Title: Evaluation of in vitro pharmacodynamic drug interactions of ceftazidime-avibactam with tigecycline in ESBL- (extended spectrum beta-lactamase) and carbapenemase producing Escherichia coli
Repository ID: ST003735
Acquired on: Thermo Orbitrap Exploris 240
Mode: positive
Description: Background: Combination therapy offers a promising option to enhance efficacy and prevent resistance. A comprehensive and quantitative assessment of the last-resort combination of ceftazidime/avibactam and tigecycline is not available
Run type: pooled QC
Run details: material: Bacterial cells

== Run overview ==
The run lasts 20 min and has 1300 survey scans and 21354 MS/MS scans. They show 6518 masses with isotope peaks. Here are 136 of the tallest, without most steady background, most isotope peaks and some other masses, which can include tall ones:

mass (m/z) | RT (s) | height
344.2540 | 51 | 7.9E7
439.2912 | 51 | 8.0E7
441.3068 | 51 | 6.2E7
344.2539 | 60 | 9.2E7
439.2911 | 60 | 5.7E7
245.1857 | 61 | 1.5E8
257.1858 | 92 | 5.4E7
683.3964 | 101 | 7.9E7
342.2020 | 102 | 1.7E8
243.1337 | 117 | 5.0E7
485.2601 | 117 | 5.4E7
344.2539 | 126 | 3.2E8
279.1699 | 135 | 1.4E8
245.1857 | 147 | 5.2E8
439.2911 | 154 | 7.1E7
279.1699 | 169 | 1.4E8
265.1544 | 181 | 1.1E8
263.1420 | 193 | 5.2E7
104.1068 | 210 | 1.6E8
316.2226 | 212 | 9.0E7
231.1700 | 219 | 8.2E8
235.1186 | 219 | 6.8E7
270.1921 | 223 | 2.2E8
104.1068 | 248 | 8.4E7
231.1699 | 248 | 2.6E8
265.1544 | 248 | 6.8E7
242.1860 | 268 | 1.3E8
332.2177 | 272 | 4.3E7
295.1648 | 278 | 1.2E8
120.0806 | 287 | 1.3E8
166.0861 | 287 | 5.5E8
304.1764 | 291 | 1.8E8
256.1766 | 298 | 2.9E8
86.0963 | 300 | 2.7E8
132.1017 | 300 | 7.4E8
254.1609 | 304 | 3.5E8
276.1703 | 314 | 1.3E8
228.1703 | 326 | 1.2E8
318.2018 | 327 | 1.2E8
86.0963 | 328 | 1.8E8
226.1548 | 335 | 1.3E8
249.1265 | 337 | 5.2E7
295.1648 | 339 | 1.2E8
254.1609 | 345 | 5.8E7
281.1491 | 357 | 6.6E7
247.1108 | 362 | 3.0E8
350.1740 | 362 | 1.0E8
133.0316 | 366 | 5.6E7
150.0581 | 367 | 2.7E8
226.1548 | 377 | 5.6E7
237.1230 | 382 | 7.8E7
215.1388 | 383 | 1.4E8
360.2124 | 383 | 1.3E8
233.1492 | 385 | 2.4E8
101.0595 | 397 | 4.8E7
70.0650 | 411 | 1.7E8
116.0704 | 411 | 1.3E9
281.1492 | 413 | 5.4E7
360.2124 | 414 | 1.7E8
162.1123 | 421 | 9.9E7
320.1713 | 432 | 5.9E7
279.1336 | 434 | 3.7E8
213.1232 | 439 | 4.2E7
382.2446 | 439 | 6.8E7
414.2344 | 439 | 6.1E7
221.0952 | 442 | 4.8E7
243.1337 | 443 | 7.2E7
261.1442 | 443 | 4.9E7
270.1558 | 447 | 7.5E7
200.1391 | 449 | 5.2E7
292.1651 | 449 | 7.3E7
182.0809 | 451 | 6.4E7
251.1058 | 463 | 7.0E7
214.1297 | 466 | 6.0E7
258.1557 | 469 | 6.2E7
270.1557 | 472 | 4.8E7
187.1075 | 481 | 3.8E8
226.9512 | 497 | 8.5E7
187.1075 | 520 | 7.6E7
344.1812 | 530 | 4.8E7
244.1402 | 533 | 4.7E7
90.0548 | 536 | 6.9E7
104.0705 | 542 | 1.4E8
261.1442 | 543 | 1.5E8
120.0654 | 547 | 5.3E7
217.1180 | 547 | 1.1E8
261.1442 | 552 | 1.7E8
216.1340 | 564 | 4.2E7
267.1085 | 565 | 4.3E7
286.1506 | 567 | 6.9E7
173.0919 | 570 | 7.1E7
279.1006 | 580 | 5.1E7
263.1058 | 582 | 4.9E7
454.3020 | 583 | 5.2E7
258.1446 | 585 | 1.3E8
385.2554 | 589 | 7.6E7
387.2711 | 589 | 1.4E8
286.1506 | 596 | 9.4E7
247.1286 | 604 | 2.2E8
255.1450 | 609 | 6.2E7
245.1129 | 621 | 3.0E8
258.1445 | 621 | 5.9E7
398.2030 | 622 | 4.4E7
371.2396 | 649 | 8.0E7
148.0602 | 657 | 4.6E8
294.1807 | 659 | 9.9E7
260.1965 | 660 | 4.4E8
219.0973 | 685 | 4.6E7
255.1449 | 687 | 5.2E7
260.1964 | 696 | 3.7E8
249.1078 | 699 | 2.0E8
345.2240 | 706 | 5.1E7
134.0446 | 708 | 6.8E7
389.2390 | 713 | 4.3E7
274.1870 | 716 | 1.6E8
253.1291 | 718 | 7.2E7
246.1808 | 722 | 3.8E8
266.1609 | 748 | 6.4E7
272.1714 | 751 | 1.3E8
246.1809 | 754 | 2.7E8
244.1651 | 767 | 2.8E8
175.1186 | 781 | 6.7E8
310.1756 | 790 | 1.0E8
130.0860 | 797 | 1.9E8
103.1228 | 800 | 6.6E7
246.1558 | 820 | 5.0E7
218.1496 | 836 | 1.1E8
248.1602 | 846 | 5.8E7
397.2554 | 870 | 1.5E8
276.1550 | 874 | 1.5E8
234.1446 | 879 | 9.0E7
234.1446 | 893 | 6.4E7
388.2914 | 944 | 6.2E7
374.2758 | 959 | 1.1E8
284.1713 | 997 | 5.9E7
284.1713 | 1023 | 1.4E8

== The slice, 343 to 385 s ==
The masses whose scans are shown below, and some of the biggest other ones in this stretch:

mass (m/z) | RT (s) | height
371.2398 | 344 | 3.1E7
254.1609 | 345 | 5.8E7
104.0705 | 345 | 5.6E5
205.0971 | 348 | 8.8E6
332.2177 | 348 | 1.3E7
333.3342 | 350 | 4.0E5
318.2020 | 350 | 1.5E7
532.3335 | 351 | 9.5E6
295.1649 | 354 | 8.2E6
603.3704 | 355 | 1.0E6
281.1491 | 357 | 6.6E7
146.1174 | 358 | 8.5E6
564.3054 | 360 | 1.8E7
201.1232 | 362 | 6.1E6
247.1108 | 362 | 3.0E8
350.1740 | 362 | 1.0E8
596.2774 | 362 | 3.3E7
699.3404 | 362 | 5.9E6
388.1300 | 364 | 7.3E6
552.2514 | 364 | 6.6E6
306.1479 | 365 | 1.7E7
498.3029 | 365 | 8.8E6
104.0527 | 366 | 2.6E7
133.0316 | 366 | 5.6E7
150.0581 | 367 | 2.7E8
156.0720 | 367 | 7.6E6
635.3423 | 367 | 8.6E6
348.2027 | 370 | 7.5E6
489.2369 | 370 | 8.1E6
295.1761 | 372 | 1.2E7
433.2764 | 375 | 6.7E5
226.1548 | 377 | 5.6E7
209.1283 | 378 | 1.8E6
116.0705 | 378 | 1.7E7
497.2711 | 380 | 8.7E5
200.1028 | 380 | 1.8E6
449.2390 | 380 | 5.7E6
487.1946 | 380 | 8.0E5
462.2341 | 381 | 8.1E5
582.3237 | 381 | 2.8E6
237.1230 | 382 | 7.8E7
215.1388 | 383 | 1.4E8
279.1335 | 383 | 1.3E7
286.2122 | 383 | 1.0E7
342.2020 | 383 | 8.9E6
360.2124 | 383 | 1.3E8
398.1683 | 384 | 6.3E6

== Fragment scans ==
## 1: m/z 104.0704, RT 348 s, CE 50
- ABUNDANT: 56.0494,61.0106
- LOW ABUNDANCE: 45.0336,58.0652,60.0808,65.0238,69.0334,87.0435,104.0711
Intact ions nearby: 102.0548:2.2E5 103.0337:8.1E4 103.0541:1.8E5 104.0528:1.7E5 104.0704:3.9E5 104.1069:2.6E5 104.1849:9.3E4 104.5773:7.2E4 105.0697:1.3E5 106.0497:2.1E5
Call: C4H10NO2+; most likely C4H9NO2 as [M+H]+. No structure assigned. The spectrum may be mixed.
Structure candidates for C4H9NO2 [M+H]+, most likely first: 0.11 (3-aminooxetan-3-yl)methanol, NC1(CO)COC1 | 0.89 none of these
Peaks: 104.0711: C4H10NO2+ precursor | 87.0435: C4H7O2+ | 69.0334: C4H5O+ | 60.0808: C3H10N+ | 58.0652: C3H8N+ | 56.0494: C3H6N+ | 45.0336: C2H5O+

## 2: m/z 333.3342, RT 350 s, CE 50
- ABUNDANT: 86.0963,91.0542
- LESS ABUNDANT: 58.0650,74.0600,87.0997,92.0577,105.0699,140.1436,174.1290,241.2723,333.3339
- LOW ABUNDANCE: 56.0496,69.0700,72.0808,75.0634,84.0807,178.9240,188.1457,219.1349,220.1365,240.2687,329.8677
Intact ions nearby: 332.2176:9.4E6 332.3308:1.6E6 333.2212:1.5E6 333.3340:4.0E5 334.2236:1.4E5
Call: [M]+ of C23H42N; probably Benzyl-dimethyl-tetradecylammonium, CCCCCCCCCCCCCC[N+](C)(C)Cc1ccccc1 or a near isomer. Class: Benzene and substituted derivatives. The selected precursor is its M+1 isotope peak. The spectrum may be mixed.

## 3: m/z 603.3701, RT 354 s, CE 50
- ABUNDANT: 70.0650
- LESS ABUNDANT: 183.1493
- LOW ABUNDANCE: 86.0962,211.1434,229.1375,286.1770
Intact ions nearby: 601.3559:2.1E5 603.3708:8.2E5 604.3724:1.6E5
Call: Fragments with one fitting formula: 86.0962 C5H12N+, 70.0650 C4H8N+. Commonly read as 70.0650 (proline immonium), though other structures fit. Formula: undetermined. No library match.

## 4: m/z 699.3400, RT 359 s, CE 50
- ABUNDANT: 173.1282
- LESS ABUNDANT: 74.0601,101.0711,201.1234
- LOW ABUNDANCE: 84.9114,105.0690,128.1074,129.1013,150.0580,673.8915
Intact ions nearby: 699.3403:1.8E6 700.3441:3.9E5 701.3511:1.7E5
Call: Tentative composition C28H55N6O10S2+.
Peaks: 201.1234: C9H17N2O3+ | 173.1282: C8H17N2O2+ | 150.0580: C5H12NO2S+ | 129.1013: C6H13N2O+ | 128.1074: C7H14NO+ | 105.0690: C8H9+ | 101.0711: C4H9N2O+ | 74.0601: C3H8NO+

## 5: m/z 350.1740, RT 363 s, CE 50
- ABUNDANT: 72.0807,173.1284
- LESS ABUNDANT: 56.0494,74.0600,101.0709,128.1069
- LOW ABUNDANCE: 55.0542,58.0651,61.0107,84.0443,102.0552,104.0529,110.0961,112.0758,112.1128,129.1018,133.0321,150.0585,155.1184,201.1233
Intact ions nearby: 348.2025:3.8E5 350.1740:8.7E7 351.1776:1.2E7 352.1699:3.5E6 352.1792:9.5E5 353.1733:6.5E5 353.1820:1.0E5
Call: Tentatively Thr-Val-Met, CSCCC(NC(=O)C(NC(=O)C(N)C(C)O)C(C)C)C(=O)O or a related isomer (C14H27N3O5S, [M+H]+). Class: Carboxylic acids and derivatives.
Peaks: 173.1284: C8H17N2O2+ | 150.0585: C5H12NO2S+ | 133.0321: C5H9O2S+ | 129.1018: C6H13N2O+ | 128.1069: C7H14NO+ | 110.0961: C7H12N+ | 104.0529: C4H10NS+ | 101.0709: C4H9N2O+ | 84.0443: C4H6NO+ | 74.0600: C3H8NO+ | 72.0807: C4H10N+ | 58.0651: C3H8N+ | 56.0494: C3H6N+ | 55.0542: C4H7+

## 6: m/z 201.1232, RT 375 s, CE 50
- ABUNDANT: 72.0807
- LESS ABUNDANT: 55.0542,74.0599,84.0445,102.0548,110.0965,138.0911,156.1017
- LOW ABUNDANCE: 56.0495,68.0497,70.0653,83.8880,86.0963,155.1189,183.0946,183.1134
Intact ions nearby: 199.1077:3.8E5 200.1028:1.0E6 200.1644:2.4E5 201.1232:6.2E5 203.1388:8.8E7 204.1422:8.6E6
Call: Composition C9H17N2O3+; not identified further. Class: Carboxylic acids and derivatives.
Peaks: 183.1134: C9H15N2O2+ | 156.1017: C8H14NO2+ | 138.0911: C8H12NO+ | 110.0965: C7H12N+ | 102.0548: C4H8NO2+ | 86.0963: C5H12N+ | 84.0445: C4H6NO+ | 74.0599: C3H8NO+ | 72.0807: C4H10N+ | 70.0653: C4H8N+ | 68.0497: C4H6N+ | 56.0495: C3H6N+ | 55.0542: C4H7+

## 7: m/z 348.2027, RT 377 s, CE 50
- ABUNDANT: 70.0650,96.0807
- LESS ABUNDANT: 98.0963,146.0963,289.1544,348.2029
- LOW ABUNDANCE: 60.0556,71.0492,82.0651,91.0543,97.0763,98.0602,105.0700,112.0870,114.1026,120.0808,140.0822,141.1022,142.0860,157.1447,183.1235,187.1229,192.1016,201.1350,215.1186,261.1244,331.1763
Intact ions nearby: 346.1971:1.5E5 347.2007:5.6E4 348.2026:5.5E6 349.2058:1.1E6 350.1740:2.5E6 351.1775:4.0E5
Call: Composition C17H26N5O3+; not identified further.
Peaks: 348.2029: C17H26N5O3+ precursor | 331.1763: C17H23N4O3+ | 289.1544: C16H21N2O3+ | 192.1016: C11H14NO2+ | 183.1235: C8H15N4O+ | 157.1447: C7H17N4+ | 146.0963: C10H12N+ | 141.1022: C7H13N2O+ | 120.0808: C8H10N+ | 112.0870: C5H10N3+ | 98.0963: C6H12N+ | 96.0807: C6H10N+ | 70.0650: C4H8N+

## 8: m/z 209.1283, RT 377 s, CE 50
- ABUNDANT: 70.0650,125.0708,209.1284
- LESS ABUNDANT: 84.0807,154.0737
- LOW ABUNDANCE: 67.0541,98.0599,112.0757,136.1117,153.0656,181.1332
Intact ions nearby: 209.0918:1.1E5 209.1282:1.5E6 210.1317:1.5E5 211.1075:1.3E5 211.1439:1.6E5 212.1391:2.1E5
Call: Composition C11H17N2O2+; not identified further.
Peaks: 209.1284: C11H17N2O2+ precursor | 181.1332: C10H17N2O+ | 154.0737: C7H10N2O2+• | 153.0656: C7H9N2O2+ | 125.0708: C6H9N2O+ | 112.0757: C6H10NO+ | 98.0599: C5H8NO+ | 84.0807: C5H10N+ | 70.0650: C4H8N+

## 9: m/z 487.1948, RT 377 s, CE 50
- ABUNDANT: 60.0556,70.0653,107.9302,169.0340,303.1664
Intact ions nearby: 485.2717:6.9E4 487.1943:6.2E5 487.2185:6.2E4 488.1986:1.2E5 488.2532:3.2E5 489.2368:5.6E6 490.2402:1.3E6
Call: C22H32KN4O6+; most likely C22H32N4O6 as [M+K]+. No structure assigned. Class: Polypeptides. This ion alone may not settle the call.
Peaks: 303.1664: C12H23N4O5+ | 70.0653: C4H8N+

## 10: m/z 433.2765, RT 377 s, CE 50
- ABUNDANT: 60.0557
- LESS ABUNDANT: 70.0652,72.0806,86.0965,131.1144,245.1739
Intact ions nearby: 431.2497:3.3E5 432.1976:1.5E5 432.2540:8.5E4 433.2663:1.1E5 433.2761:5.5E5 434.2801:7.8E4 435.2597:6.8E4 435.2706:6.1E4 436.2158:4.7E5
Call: Best formula C18H36N6O6 as [M+H]+; not identified further.
Peaks: 245.1739: C13H25O4+ | 86.0965: C5H12N+ | 72.0806: C4H10N+ | 70.0652: C4H8N+

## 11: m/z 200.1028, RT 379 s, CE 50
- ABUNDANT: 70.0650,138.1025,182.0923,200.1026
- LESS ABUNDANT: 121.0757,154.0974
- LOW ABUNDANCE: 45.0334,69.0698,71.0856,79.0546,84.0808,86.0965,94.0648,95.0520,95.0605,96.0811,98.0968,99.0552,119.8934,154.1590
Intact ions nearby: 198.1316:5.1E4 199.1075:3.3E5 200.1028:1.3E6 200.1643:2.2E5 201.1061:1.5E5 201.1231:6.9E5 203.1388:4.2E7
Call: C8H14N3O3+; most likely C8H13N3O3 as [M+H]+. No structure assigned. Class: Carboxylic acids and derivatives.
Peaks: 200.1026: C8H14N3O3+ precursor | 182.0923: C8H12N3O2+ | 154.0974: C7H12N3O+ | 138.1025: C7H12N3+ | 121.0757: C7H9N2+ | 99.0552: C4H7N2O+ | 98.0968: C6H12N+ | 95.0605: C5H7N2+ | 94.0648: C6H8N+ | 86.0965: C5H12N+ | 84.0808: C5H10N+ | 79.0546: C6H7+ | 71.0856: C5H11+ | 70.0650: C4H8N+ | 69.0698: C5H9+

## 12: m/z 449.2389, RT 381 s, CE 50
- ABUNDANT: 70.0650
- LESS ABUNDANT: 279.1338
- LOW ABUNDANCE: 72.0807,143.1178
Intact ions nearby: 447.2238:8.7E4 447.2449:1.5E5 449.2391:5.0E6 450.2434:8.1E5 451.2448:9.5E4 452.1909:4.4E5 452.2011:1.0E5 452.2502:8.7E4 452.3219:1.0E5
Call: Elutes with scan 9, and together they fit one molecule, C22H32N4O6, as [M+K]+ there and [M+H]+ here. So this ion is probably C22H33N4O6+.
Structure candidates for C22H32N4O6 [M+H]+, most likely first: 0.10 CC(N)C(=O)NC(C(=O)N1CCCC1C(=O)NC(Cc1ccc(O)cc1)C(=O)O)C(C)C (in silico) | 0.90 none of these
Peaks: 279.1338: C14H19N2O4+ | 72.0807: C4H10N+ | 70.0650: C4H8N+

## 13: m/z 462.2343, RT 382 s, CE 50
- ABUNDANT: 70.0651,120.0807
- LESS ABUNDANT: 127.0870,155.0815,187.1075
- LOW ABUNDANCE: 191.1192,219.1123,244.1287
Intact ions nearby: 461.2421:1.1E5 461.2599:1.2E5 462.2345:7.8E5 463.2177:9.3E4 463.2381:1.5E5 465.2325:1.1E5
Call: Composition C22H32N5O6+; not identified further. Class: Polypeptides.
Peaks: 244.1287: C10H18N3O4+ | 219.1123: C12H15N2O2+ | 187.1075: C8H15N2O3+ | 155.0815: C7H11N2O2+ | 127.0870: C6H11N2O+ | 120.0807: C8H10N+ | 70.0651: C4H8N+

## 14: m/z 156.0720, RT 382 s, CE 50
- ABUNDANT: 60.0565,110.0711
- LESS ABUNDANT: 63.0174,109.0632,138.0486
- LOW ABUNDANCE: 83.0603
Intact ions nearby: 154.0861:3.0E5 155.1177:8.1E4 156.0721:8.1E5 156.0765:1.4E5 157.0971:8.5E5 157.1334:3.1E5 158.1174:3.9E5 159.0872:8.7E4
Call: Fragments with one fitting formula: 83.0603 C4H7N2+. Formula: undetermined. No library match.

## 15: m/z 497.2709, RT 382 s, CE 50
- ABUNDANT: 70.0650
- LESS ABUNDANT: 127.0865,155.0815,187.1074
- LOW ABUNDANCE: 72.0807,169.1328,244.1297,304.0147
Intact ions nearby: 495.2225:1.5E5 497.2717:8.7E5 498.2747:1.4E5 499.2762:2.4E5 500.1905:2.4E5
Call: Tentatively CC(NC(=O)C1CCCN1C(=O)CNC(=O)C(NC(=O)C1CCCN1C(=O)CN)C(C)C)C(=O)O or a related isomer (C22H36N6O7, [M+H]+).
Peaks: 244.1297: C10H18N3O4+ | 187.1074: C8H15N2O3+ | 169.1328: C9H17N2O+ | 155.0815: C7H11N2O2+ | 127.0865: C6H11N2O+ | 72.0807: C4H10N+ | 70.0650: C4H8N+

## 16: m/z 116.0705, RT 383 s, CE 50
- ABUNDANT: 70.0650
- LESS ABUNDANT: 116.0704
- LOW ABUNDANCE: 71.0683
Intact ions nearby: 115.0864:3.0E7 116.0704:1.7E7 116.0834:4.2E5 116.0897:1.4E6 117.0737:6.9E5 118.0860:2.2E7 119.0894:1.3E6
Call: Composition C5H10NO2+; not identified further. May be an in-source fragment.
Peaks: 116.0704: C5H10NO2+ precursor | 70.0650: C4H8N+

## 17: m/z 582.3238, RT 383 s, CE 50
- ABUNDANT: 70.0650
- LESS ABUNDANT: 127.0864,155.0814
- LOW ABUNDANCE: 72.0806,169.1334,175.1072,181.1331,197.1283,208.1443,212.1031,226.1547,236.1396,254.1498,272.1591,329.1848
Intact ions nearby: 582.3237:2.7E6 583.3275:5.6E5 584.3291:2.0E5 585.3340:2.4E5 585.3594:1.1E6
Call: Composition C26H44N7O8+; not identified further.
Peaks: 254.1498: C12H20N3O3+ | 236.1396: C12H18N3O2+ | 197.1283: C10H17N2O2+ | 169.1334: C9H17N2O+ | 155.0814: C7H11N2O2+ | 127.0864: C6H11N2O+ | 72.0806: C4H10N+ | 70.0650: C4H8N+

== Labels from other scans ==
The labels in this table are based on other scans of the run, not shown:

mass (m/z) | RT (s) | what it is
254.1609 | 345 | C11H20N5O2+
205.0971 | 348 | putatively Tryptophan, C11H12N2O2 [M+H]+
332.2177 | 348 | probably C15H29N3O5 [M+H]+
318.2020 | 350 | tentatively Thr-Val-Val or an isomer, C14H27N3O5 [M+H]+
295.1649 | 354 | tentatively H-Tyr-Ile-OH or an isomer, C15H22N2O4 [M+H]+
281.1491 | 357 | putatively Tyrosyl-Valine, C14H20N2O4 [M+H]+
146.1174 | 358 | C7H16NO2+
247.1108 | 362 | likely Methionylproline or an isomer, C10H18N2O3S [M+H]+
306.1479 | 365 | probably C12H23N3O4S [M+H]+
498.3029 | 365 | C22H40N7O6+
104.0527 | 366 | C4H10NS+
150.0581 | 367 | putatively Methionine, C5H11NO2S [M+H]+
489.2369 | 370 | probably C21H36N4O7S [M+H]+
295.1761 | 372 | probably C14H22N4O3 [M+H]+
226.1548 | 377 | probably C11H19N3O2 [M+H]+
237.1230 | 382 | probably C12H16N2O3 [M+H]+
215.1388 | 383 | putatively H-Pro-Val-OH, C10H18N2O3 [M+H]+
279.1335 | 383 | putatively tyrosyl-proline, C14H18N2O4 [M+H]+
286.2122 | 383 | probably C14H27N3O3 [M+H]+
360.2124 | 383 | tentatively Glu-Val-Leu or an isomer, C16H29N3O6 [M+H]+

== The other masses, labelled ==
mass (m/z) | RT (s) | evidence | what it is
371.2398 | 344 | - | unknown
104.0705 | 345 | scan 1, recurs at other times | probably C4H9NO2 [M+H]+ (the spectrum may be mixed) (perhaps background, or a peak's tail)
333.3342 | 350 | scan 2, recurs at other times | perhaps an isotope peak of C23H42N+ (perhaps background, or a peak's tail)
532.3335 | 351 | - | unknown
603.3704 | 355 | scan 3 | unknown
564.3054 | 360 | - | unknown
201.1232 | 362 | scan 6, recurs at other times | C9H17N2O3+ (perhaps background, or a peak's tail)
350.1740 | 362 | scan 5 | tentatively Thr-Val-Met or an isomer, C14H27N3O5S [M+H]+
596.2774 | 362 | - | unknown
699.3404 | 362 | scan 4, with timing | probably [2M+H]+ of the molecule that gives 350.1740 (tentatively Thr-Val-Met or an isomer)
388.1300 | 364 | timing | probably [M+K]+ of the molecule that gives 350.1740 (tentatively Thr-Val-Met or an isomer)
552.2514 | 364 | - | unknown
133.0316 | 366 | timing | probably [M+H-NH3]+ of the molecule that gives 150.0581 (putatively Methionine)
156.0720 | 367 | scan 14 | unknown
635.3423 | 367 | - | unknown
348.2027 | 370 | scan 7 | C17H26N5O3+
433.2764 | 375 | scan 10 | probably C18H36N6O6 [M+H]+
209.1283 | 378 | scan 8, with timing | probably [M+H-NH3]+ of the molecule that gives 226.1548 (C11H19N3O2)
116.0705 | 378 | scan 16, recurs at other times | C5H10NO2+ (perhaps background, or a peak's tail)
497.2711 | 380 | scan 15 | tentatively CC(NC(=O)C1CCCN1C(=O)CNC(=O)C(NC(=O)C1CCCN1C(=O)CN)C(C)C)C(=O)O or an isomer, C22H36N6O7 [M+H]+
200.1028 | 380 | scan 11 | probably C8H13N3O3 [M+H]+
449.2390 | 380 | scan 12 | probably C22H32N4O6 [M+H]+
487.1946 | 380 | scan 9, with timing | probably [M+K]+ of the molecule that gives 449.2390 (C22H32N4O6)
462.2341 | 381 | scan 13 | C22H32N5O6+
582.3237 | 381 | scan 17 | C26H44N7O8+
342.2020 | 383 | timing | probably [M+H-H2O]+ of the molecule that gives 360.2124 (tentatively Glu-Val-Leu or an isomer)
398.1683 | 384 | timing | probably [M+K]+ of the molecule that gives 360.2124 (tentatively Glu-Val-Leu or an isomer)

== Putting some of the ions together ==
- At 362 s, 3 masses probably come from one molecule, tentatively Thr-Val-Met or an isomer (C14H27N3O5S): 350.1740 [M+H]+, 388.1300 [M+K]+ and 699.3404 [2M+H]+.
- At 367 s, 2 masses probably come from one molecule, putatively Methionine (C5H11NO2S): 150.0581 [M+H]+ and 133.0316 [M+H-NH3]+.
- At 377 s, 2 masses probably come from one molecule, C11H19N3O2: 226.1548 [M+H]+ and 209.1283 [M+H-NH3]+.
- At 380 s, 2 masses probably come from one molecule, C22H32N4O6: 449.2390 [M+H]+ and 487.1946 [M+K]+.
- At 383 s, 3 masses probably come from one molecule, tentatively Glu-Val-Leu or an isomer (C16H29N3O6): 360.2124 [M+H]+, 398.1683 [M+K]+ and 342.2020 [M+H-H2O]+.